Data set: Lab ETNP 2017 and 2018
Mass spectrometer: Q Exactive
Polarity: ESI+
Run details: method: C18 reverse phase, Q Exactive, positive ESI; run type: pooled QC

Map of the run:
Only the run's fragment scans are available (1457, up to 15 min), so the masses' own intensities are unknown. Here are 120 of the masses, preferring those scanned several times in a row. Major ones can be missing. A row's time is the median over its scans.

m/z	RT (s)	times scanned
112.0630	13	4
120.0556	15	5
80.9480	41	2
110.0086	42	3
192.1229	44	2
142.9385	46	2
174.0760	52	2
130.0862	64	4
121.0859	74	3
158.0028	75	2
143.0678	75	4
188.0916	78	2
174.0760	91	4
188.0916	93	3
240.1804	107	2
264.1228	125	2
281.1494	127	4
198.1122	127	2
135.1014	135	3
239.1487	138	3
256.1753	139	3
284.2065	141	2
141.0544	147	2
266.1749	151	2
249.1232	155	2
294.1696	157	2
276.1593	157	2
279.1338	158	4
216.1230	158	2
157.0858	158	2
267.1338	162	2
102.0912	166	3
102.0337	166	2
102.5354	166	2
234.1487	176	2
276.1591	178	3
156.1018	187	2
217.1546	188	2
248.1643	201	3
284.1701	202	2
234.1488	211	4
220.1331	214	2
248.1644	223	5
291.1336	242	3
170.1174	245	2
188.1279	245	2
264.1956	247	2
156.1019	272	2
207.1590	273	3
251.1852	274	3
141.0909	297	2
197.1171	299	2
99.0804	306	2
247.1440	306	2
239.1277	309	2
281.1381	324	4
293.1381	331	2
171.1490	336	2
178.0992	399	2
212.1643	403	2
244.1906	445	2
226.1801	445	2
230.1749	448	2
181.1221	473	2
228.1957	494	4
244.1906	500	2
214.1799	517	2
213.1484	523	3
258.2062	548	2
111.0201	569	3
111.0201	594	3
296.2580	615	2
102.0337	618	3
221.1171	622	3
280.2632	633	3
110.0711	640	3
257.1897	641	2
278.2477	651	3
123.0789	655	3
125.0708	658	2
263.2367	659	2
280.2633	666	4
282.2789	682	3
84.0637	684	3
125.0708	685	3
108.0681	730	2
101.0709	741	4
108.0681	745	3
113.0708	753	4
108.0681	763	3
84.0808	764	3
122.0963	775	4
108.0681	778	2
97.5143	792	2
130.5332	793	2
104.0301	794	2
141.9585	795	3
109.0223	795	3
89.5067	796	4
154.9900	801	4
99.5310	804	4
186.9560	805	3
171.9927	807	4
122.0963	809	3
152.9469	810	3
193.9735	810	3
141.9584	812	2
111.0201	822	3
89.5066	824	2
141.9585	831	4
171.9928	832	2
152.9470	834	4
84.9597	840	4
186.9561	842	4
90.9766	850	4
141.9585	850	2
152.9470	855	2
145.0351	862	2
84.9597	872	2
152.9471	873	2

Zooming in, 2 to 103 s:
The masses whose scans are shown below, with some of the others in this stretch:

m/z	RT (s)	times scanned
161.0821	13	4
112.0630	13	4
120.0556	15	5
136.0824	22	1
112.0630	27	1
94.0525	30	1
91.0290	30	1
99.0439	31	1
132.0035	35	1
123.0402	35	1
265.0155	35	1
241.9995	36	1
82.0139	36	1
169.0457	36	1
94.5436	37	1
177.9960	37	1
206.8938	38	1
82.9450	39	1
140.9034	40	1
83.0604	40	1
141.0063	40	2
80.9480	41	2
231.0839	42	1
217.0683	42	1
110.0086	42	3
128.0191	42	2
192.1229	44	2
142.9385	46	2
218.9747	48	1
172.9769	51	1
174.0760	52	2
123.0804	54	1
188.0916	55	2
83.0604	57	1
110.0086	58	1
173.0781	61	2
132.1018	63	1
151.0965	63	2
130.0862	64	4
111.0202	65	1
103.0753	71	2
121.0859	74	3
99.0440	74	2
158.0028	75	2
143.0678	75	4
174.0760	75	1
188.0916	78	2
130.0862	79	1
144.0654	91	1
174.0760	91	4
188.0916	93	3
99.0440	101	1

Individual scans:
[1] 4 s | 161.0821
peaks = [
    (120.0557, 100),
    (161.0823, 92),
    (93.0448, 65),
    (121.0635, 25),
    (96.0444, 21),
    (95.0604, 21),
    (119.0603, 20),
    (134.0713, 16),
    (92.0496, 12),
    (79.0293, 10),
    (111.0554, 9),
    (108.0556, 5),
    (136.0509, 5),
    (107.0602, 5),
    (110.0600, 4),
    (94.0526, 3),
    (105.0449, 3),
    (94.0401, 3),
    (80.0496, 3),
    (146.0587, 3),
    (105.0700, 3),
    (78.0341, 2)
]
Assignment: The ion is C8H9N4+. Estimated probability 0.97.
Peak assignments:
- 79.0293 C4H3N2+ (C4H6N2 lost)
- 92.0496 C6H6N+ (C2H3N3 lost)
- 93.0448 C5H5N2+ (C3H4N2 lost)
- 95.0604 C5H7N2+ (C3H2N2 lost)
- 107.0602 C6H7N2+ (C2H2N2 lost)
- 108.0556 C5H6N3+ (C3H3N lost)
- 119.0603 C7H7N2+ (CH2N2 lost)
- 120.0557 C6H6N3+ (C2H3N lost)
- 121.0635 C6H7N3+•
- 134.0713 C7H8N3+ (HCN lost)
- 161.0823 C8H9N4+ precursor

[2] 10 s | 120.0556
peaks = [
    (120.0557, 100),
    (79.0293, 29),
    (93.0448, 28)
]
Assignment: The ion is C6H6N3+. Estimated probability 1.00.
Peak assignments:
- 79.0293 C4H3N2+ (C2H3N lost)
- 93.0448 C5H5N2+ (HCN lost)
- 120.0557 C6H6N3+ precursor

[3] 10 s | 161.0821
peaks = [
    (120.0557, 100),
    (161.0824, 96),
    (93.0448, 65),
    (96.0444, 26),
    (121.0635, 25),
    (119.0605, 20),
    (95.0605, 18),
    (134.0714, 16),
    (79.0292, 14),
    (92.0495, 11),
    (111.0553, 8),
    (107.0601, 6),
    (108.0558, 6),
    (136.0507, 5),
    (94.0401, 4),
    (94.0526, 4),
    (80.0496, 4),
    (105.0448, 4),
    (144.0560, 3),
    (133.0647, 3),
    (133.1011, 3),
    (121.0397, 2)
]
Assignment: The ion is C8H9N4+. Estimated probability 0.97.
Peak assignments:
- 79.0292 C4H3N2+ (C4H6N2 lost)
- 92.0495 C6H6N+ (C2H3N3 lost)
- 93.0448 C5H5N2+ (C3H4N2 lost)
- 94.0401 C4H4N3+ (C4H5N lost)
- 95.0605 C5H7N2+ (C3H2N2 lost)
- 107.0601 C6H7N2+ (C2H2N2 lost)
- 108.0558 C5H6N3+ (C3H3N lost)
- 119.0605 C7H7N2+ (CH2N2 lost)
- 120.0557 C6H6N3+ (C2H3N lost)
- 121.0635 C6H7N3+•
- 134.0714 C7H8N3+ (HCN lost)
- 161.0824 C8H9N4+ precursor

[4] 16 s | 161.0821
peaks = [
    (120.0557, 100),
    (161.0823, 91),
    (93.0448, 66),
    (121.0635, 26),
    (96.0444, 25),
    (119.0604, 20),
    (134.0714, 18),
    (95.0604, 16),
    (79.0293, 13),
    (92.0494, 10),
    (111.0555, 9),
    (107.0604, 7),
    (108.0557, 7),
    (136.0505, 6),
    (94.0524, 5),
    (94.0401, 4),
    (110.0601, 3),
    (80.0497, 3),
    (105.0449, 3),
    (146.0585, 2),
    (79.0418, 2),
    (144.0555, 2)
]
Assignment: The ion is C8H9N4+. Estimated probability 1.00.
Peak assignments:
- 79.0293 C4H3N2+ (C4H6N2 lost)
- 92.0494 C6H6N+ (C2H3N3 lost)
- 93.0448 C5H5N2+ (C3H4N2 lost)
- 95.0604 C5H7N2+ (C3H2N2 lost)
- 107.0604 C6H7N2+ (C2H2N2 lost)
- 108.0557 C5H6N3+ (C3H3N lost)
- 119.0604 C7H7N2+ (CH2N2 lost)
- 120.0557 C6H6N3+ (C2H3N lost)
- 121.0635 C6H7N3+•
- 134.0714 C7H8N3+ (HCN lost)
- 161.0823 C8H9N4+ precursor

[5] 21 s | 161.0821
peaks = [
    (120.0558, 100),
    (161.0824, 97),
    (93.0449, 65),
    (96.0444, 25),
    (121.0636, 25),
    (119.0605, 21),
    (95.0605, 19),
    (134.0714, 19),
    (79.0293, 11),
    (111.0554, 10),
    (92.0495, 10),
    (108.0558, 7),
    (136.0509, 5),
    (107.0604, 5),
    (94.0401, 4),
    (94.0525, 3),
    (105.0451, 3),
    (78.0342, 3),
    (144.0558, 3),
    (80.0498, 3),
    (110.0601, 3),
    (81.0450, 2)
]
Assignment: The ion is C8H9N4+. Estimated probability 1.00.
Peak assignments:
- 79.0293 C4H3N2+ (C4H6N2 lost)
- 92.0495 C6H6N+ (C2H3N3 lost)
- 93.0449 C5H5N2+ (C3H4N2 lost)
- 95.0605 C5H7N2+ (C3H2N2 lost)
- 107.0604 C6H7N2+ (C2H2N2 lost)
- 108.0558 C5H6N3+ (C3H3N lost)
- 119.0605 C7H7N2+ (CH2N2 lost)
- 120.0558 C6H6N3+ (C2H3N lost)
- 121.0636 C6H7N3+•
- 134.0714 C7H8N3+ (HCN lost)
- 161.0824 C8H9N4+ precursor

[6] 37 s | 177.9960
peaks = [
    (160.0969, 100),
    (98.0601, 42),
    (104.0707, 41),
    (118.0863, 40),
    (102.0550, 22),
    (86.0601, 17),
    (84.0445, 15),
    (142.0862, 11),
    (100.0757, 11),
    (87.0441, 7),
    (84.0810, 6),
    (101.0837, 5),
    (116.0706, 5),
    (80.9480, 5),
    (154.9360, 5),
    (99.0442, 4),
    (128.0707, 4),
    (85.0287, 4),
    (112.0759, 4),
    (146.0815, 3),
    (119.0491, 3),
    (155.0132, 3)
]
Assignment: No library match. No confident formula.

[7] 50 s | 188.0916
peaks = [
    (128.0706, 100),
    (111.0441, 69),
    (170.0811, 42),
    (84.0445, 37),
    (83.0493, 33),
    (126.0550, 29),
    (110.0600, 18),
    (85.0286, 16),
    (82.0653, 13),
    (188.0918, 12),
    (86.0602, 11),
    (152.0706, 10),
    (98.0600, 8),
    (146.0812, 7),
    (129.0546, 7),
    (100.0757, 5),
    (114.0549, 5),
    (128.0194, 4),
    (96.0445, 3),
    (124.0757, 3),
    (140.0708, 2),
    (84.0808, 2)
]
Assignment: The ion is C8H14NO4+. Estimated probability 1.00. Likely class: Organooxygen compounds.
Peak assignments:
- 82.0653 C5H8N+
- 83.0493 C5H7O+
- 84.0445 C4H6NO+
- 85.0286 C4H5O2+
- 86.0602 C4H8NO+
- 98.0600 C5H8NO+ (C3H6O3 lost)
- 100.0757 C5H10NO+ (C3H4O3 lost)
- 110.0600 C6H8NO+ (C2H6O3 lost)
- 111.0441 C6H7O2+ (C2H7NO2 lost)
- 114.0549 C5H8NO2+ (C3H6O2 lost)
- 126.0550 C6H8NO2+ (C2H6O2 lost)
- 128.0706 C6H10NO2+ (C2H4O2 lost)
- 129.0546 C6H9O3+ (C2H5NO lost)
- 146.0812 C6H12NO3+ (C2H2O lost)
- 152.0706 C8H10NO2+ (2 H2O lost)
- 170.0811 C8H12NO3+ (H2O lost)
- 188.0918 C8H14NO4+ precursor

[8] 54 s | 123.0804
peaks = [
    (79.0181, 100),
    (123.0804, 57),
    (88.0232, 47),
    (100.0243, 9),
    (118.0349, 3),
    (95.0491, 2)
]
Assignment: Ion C8H11O+, likely [M+H]+ of C8H10O; structure open. Estimated probability 0.92.
Peak assignments:
- 79.0181 C5H3O+ (C3H8 lost)
- 123.0804 C8H11O+ precursor

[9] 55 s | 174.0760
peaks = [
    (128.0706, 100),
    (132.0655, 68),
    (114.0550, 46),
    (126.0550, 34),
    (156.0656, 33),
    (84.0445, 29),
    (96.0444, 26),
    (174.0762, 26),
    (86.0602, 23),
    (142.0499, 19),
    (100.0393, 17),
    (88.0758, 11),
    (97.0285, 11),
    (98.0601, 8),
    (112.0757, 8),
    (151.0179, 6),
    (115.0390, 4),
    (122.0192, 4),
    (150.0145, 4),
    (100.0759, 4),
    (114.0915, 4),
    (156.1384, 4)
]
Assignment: Ion C7H12NO4+, likely [M+H]+ of C7H11NO4; structure open. Estimated probability 0.96.
Peak assignments:
- 84.0445 C4H6NO+ (C3H6O3 lost)
- 86.0602 C4H8NO+ (C3H4O3 lost)
- 88.0758 C4H10NO+ (C3H2O3 lost)
- 96.0444 C5H6NO+ (C2H6O3 lost)
- 97.0285 C5H5O2+ (C2H7NO2 lost)
- 98.0601 C5H8NO+ (C2H4O3 lost)
- 100.0393 C4H6NO2+ (C3H6O2 lost)
- 112.0757 C6H10NO+ (CH2O3 lost)
- 114.0550 C5H8NO2+ (C2H4O2 lost)
- 115.0390 C5H7O3+ (C2H5NO lost)
- 126.0550 C6H8NO2+ (CH4O2 lost)
- 128.0706 C6H10NO2+ (CH2O2 lost)
- 132.0655 C5H10NO3+ (C2H2O lost)
- 142.0499 C6H8NO3+ (CH4O lost)
- 156.0656 C7H10NO3+ (H2O lost)
- 174.0762 C7H12NO4+ precursor

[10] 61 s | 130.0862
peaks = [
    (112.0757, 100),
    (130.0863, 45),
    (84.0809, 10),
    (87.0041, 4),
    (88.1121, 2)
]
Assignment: Ion C6H12NO2+, likely [M+H]+ of C6H11NO2; structure open. Estimated probability 0.92. Likely class: Pyrrolidines.
Peak assignments:
- 84.0809 C5H10N+ (CH2O2 lost)
- 112.0757 C6H10NO+ (H2O lost)
- 130.0863 C6H12NO2+ precursor
Structure candidates for C6H11NO2 [M+H]+, most likely first:
- 1-(2-Hydroxyethyl)pyrrolidin-2-one, O=C1CCCN1CCO: 49%
- none of these: 51%

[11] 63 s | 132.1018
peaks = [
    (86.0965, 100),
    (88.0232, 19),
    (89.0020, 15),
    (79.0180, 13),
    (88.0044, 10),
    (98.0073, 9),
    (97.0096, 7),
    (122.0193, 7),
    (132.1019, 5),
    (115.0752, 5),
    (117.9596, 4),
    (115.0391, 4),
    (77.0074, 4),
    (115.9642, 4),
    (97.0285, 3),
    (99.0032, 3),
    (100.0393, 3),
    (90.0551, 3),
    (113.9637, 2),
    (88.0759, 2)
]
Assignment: Tentatively Leucine, CC(C)CC(N)C(=O)O or a related isomer (C6H13NO2, [M+H]+). Estimated probability 0.64. Likely class: Carboxylic acids and derivatives.
Peak assignments:
- 86.0965 C5H12N+ (CH2O2 lost)
- 115.0752 C6H11O2+ (NH3 lost)
- 132.1019 C6H14NO2+ precursor

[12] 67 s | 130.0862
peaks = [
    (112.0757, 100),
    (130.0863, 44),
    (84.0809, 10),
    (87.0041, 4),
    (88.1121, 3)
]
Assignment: Ion C6H12NO2+, likely [M+H]+ of C6H11NO2; structure open. Estimated probability 0.91. Likely class: Pyrrolidines.
Peak assignments:
- 84.0809 C5H10N+ (CH2O2 lost)
- 112.0757 C6H10NO+ (H2O lost)
- 130.0863 C6H12NO2+ precursor
Structure candidates for C6H11NO2 [M+H]+, most likely first:
- 1-(2-Hydroxyethyl)pyrrolidin-2-one, O=C1CCCN1CCO: 48%
- none of these: 52%

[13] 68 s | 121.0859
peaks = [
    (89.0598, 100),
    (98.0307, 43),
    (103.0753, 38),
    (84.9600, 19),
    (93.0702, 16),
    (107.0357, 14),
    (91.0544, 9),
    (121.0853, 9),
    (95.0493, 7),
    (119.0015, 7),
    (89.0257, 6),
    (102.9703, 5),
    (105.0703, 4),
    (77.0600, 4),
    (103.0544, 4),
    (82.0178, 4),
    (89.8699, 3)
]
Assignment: The ion is C5H13O3+. Another ion of the same compound would help confirm this. Estimated probability 0.96.
Peak assignments:
- 77.0600 C3H9O2+ (C2H4O lost)
- 89.0598 C4H9O2+ (CH4O lost)
- 103.0753 C5H11O2+ (H2O lost)
- 121.0853 C5H13O3+ precursor

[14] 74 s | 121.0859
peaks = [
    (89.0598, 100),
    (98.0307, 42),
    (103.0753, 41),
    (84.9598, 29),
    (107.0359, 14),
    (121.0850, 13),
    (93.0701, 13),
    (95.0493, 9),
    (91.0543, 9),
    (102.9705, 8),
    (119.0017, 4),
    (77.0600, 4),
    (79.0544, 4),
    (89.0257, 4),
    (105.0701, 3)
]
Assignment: The ion is C5H13O3+. Another ion of the same compound would help confirm this. Estimated probability 0.96.
Peak assignments:
- 77.0600 C3H9O2+ (C2H4O lost)
- 89.0598 C4H9O2+ (CH4O lost)
- 103.0753 C5H11O2+ (H2O lost)
- 121.0850 C5H13O3+ precursor

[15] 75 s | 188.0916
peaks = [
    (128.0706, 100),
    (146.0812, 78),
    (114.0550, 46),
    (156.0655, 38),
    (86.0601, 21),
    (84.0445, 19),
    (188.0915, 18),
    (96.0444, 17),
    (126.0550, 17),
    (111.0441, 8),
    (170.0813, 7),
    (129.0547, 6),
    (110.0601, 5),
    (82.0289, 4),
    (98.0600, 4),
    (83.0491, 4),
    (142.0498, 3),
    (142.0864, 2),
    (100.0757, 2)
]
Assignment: The ion is C8H14NO4+. Estimated probability 1.00. Likely class: Organooxygen compounds.
Peak assignments:
- 82.0289 C4H4NO+
- 84.0445 C4H6NO+
- 86.0601 C4H8NO+
- 96.0444 C5H6NO+ (C3H8O3 lost)
- 110.0601 C6H8NO+ (C2H6O3 lost)
- 111.0441 C6H7O2+ (C2H7NO2 lost)
- 114.0550 C5H8NO2+ (C3H6O2 lost)
- 126.0550 C6H8NO2+ (C2H6O2 lost)
- 128.0706 C6H10NO2+ (C2H4O2 lost)
- 129.0547 C6H9O3+ (C2H5NO lost)
- 146.0812 C6H12NO3+ (C2H2O lost)
- 156.0655 C7H10NO3+ (CH4O lost)
- 170.0813 C8H12NO3+ (H2O lost)
- 188.0915 C8H14NO4+ precursor

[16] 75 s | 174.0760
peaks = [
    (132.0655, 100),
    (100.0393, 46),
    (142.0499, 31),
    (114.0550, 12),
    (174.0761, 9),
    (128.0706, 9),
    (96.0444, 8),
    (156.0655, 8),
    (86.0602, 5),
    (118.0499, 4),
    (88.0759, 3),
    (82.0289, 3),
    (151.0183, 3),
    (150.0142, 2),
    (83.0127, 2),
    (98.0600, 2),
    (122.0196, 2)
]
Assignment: Ion C7H12NO4+, likely [M+H]+ of C7H11NO4; structure open. Estimated probability 0.90.
Peak assignments:
- 86.0602 C4H8NO+ (C3H4O3 lost)
- 96.0444 C5H6NO+ (C2H6O3 lost)
- 100.0393 C4H6NO2+ (C3H6O2 lost)
- 114.0550 C5H8NO2+ (C2H4O2 lost)
- 128.0706 C6H10NO2+ (CH2O2 lost)
- 132.0655 C5H10NO3+ (C2H2O lost)
- 142.0499 C6H8NO3+ (CH4O lost)
- 156.0655 C7H10NO3+ (H2O lost)
- 174.0761 C7H12NO4+ precursor

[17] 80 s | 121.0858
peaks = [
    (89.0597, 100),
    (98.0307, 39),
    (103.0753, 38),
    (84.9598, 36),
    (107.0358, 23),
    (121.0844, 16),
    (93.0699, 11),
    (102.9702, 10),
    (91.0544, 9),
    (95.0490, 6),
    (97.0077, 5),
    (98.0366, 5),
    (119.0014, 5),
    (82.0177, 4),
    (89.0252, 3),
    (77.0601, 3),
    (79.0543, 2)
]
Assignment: The ion is C5H13O3+. Another ion of the same compound would help confirm this. Estimated probability 0.98.
Peak assignments:
- 89.0597 C4H9O2+ (CH4O lost)
- 103.0753 C5H11O2+ (H2O lost)

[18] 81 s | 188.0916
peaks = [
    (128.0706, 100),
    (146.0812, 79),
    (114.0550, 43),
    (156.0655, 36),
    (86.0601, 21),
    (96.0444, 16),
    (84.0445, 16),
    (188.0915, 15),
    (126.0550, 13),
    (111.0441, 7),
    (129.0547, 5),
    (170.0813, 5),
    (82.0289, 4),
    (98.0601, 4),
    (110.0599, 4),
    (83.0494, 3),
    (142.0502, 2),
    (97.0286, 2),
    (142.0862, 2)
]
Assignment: The ion is C8H14NO4+. Estimated probability 1.00. Likely class: Organooxygen compounds.
Peak assignments:
- 82.0289 C4H4NO+
- 84.0445 C4H6NO+
- 86.0601 C4H8NO+
- 96.0444 C5H6NO+ (C3H8O3 lost)
- 111.0441 C6H7O2+ (C2H7NO2 lost)
- 114.0550 C5H8NO2+ (C3H6O2 lost)
- 126.0550 C6H8NO2+ (C2H6O2 lost)
- 128.0706 C6H10NO2+ (C2H4O2 lost)
- 129.0547 C6H9O3+ (C2H5NO lost)
- 146.0812 C6H12NO3+ (C2H2O lost)
- 156.0655 C7H10NO3+ (CH4O lost)
- 170.0813 C8H12NO3+ (H2O lost)
- 188.0915 C8H14NO4+ precursor

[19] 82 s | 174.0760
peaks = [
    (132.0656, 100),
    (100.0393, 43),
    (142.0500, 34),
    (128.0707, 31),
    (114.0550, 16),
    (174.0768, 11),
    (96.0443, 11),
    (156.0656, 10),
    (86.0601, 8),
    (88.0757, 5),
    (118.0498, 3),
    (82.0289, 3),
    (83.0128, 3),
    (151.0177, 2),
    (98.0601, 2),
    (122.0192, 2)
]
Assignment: Ion C7H12NO4+, likely [M+H]+ of C7H11NO4; structure open. Estimated probability 0.98.
Peak assignments:
- 86.0601 C4H8NO+ (C3H4O3 lost)
- 88.0757 C4H10NO+ (C3H2O3 lost)
- 96.0443 C5H6NO+ (C2H6O3 lost)
- 100.0393 C4H6NO2+ (C3H6O2 lost)
- 114.0550 C5H8NO2+ (C2H4O2 lost)
- 128.0707 C6H10NO2+ (CH2O2 lost)
- 132.0656 C5H10NO3+ (C2H2O lost)
- 142.0500 C6H8NO3+ (CH4O lost)
- 156.0656 C7H10NO3+ (H2O lost)
- 174.0768 C7H12NO4+ precursor

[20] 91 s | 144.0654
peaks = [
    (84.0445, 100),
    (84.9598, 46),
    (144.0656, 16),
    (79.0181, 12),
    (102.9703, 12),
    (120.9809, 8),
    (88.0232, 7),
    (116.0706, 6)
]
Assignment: The ion is C6H10NO3+. Another ion of the same compound would help confirm this. Estimated probability 0.94.
Peak assignments:
- 79.0181 C5H3O+
- 144.0656 C6H10NO3+ precursor

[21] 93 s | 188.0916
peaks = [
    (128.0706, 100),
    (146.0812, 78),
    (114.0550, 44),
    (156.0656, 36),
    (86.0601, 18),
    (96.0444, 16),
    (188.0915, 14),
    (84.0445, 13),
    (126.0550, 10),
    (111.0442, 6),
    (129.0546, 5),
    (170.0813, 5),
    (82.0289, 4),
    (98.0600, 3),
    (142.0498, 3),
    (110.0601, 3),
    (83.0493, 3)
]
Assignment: The ion is C8H14NO4+. Estimated probability 1.00. Likely class: Organooxygen compounds.
Peak assignments:
- 84.0445 C4H6NO+
- 86.0601 C4H8NO+
- 96.0444 C5H6NO+ (C3H8O3 lost)
- 111.0442 C6H7O2+ (C2H7NO2 lost)
- 114.0550 C5H8NO2+ (C3H6O2 lost)
- 126.0550 C6H8NO2+ (C2H6O2 lost)
- 128.0706 C6H10NO2+ (C2H4O2 lost)
- 129.0546 C6H9O3+ (C2H5NO lost)
- 146.0812 C6H12NO3+ (C2H2O lost)
- 156.0656 C7H10NO3+ (CH4O lost)
- 170.0813 C8H12NO3+ (H2O lost)
- 188.0915 C8H14NO4+ precursor

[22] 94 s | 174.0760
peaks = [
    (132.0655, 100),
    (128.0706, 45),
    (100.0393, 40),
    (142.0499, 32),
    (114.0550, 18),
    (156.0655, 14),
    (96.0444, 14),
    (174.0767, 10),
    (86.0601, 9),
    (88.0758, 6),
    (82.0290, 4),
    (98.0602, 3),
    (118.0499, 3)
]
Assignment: Ion C7H12NO4+, likely [M+H]+ of C7H11NO4; structure open. Estimated probability 0.99. Likely class: Carboxylic acids and derivatives.
Peak assignments:
- 86.0601 C4H8NO+ (C3H4O3 lost)
- 88.0758 C4H10NO+ (C3H2O3 lost)
- 96.0444 C5H6NO+ (C2H6O3 lost)
- 100.0393 C4H6NO2+ (C3H6O2 lost)
- 114.0550 C5H8NO2+ (C2H4O2 lost)
- 128.0706 C6H10NO2+ (CH2O2 lost)
- 132.0655 C5H10NO3+ (C2H2O lost)
- 142.0499 C6H8NO3+ (CH4O lost)
- 156.0655 C7H10NO3+ (H2O lost)
- 174.0767 C7H12NO4+ precursor

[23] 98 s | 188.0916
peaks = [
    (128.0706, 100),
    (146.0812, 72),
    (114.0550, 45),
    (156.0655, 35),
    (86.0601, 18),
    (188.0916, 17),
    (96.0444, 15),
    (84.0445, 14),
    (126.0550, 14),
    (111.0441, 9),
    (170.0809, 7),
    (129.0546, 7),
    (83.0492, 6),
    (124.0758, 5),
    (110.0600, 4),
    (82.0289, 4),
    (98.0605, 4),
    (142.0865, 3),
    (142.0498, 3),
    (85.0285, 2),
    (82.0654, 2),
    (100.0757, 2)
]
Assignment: The ion is C8H14NO4+. Estimated probability 1.00. Likely class: Organooxygen compounds.
Peak assignments:
- 83.0492 C5H7O+
- 84.0445 C4H6NO+
- 86.0601 C4H8NO+
- 96.0444 C5H6NO+ (C3H8O3 lost)
- 110.0600 C6H8NO+ (C2H6O3 lost)
- 111.0441 C6H7O2+ (C2H7NO2 lost)
- 114.0550 C5H8NO2+ (C3H6O2 lost)
- 124.0758 C7H10NO+ (CH2O2 + H2O lost)
- 126.0550 C6H8NO2+ (C2H6O2 lost)
- 128.0706 C6H10NO2+ (C2H4O2 lost)
- 129.0546 C6H9O3+ (C2H5NO lost)
- 146.0812 C6H12NO3+ (C2H2O lost)
- 156.0655 C7H10NO3+ (CH4O lost)
- 170.0809 C8H12NO3+ (H2O lost)
- 188.0916 C8H14NO4+ precursor

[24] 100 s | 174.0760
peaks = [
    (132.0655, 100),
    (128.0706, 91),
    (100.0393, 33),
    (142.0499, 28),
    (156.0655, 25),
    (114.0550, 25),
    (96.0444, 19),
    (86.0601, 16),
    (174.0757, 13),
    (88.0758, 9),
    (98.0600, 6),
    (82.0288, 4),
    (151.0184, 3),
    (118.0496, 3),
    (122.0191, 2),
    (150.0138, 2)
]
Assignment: Ion C7H12NO4+, likely [M+H]+ of C7H11NO4; structure open. Estimated probability 1.00.
Peak assignments:
- 86.0601 C4H8NO+ (C3H4O3 lost)
- 88.0758 C4H10NO+ (C3H2O3 lost)
- 96.0444 C5H6NO+ (C2H6O3 lost)
- 98.0600 C5H8NO+ (C2H4O3 lost)
- 100.0393 C4H6NO2+ (C3H6O2 lost)
- 114.0550 C5H8NO2+ (C2H4O2 lost)
- 128.0706 C6H10NO2+ (CH2O2 lost)
- 132.0655 C5H10NO3+ (C2H2O lost)
- 142.0499 C6H8NO3+ (CH4O lost)
- 156.0655 C7H10NO3+ (H2O lost)
- 174.0757 C7H12NO4+ precursor

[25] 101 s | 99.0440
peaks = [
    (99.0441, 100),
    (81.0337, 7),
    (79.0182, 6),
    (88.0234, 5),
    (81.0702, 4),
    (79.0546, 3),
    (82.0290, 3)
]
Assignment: Ion C5H7O2+, likely [M+H]+ of C5H6O2; structure open.

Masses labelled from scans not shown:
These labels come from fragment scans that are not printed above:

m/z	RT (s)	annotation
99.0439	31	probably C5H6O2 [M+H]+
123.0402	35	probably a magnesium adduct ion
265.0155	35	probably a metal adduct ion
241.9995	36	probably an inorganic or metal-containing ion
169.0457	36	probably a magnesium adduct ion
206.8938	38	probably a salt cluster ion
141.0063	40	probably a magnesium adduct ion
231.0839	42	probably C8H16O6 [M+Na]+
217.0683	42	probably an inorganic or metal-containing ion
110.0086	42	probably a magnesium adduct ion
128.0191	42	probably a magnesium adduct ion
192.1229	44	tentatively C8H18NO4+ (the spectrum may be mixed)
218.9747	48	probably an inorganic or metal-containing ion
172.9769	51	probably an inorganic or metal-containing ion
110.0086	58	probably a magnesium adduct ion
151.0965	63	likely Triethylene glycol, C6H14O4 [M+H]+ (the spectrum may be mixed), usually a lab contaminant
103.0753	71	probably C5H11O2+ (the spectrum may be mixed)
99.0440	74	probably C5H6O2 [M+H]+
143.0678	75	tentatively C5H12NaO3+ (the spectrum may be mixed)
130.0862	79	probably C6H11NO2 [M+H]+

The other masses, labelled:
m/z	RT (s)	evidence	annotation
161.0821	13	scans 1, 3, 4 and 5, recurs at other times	C8H9N4+ (perhaps background, or a peak's tail)
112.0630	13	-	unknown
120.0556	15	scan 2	C6H6N3+
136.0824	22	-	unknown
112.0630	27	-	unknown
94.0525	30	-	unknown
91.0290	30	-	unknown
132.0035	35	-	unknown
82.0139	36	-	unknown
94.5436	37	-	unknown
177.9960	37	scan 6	unknown
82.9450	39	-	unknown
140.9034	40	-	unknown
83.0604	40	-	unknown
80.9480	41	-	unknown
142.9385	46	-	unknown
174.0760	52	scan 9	probably C7H11NO4 [M+H]+
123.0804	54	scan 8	probably C8H10O [M+H]+
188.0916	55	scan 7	C8H14NO4+
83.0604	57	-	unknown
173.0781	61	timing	probably [M+Na]+ of the molecule that gives 151.0965 (likely Triethylene glycol), usually a lab contaminant
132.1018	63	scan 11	tentatively Leucine or an isomer, C6H13NO2 [M+H]+
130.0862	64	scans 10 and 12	probably C6H11NO2 [M+H]+
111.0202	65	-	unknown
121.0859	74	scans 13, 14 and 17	probably C5H13O3+
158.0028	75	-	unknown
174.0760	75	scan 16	probably C7H11NO4 [M+H]+
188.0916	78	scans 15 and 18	C8H14NO4+
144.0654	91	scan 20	probably C6H10NO3+
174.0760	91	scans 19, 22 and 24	probably C7H11NO4 [M+H]+
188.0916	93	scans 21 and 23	C8H14NO4+
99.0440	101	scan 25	probably C5H6O2 [M+H]+

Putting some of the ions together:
- At 63 s, 2 masses probably come from one molecule, likely Triethylene glycol (C6H14O4), usually a lab contaminant: 151.0965 [M+H]+ and 173.0781 [M+Na]+.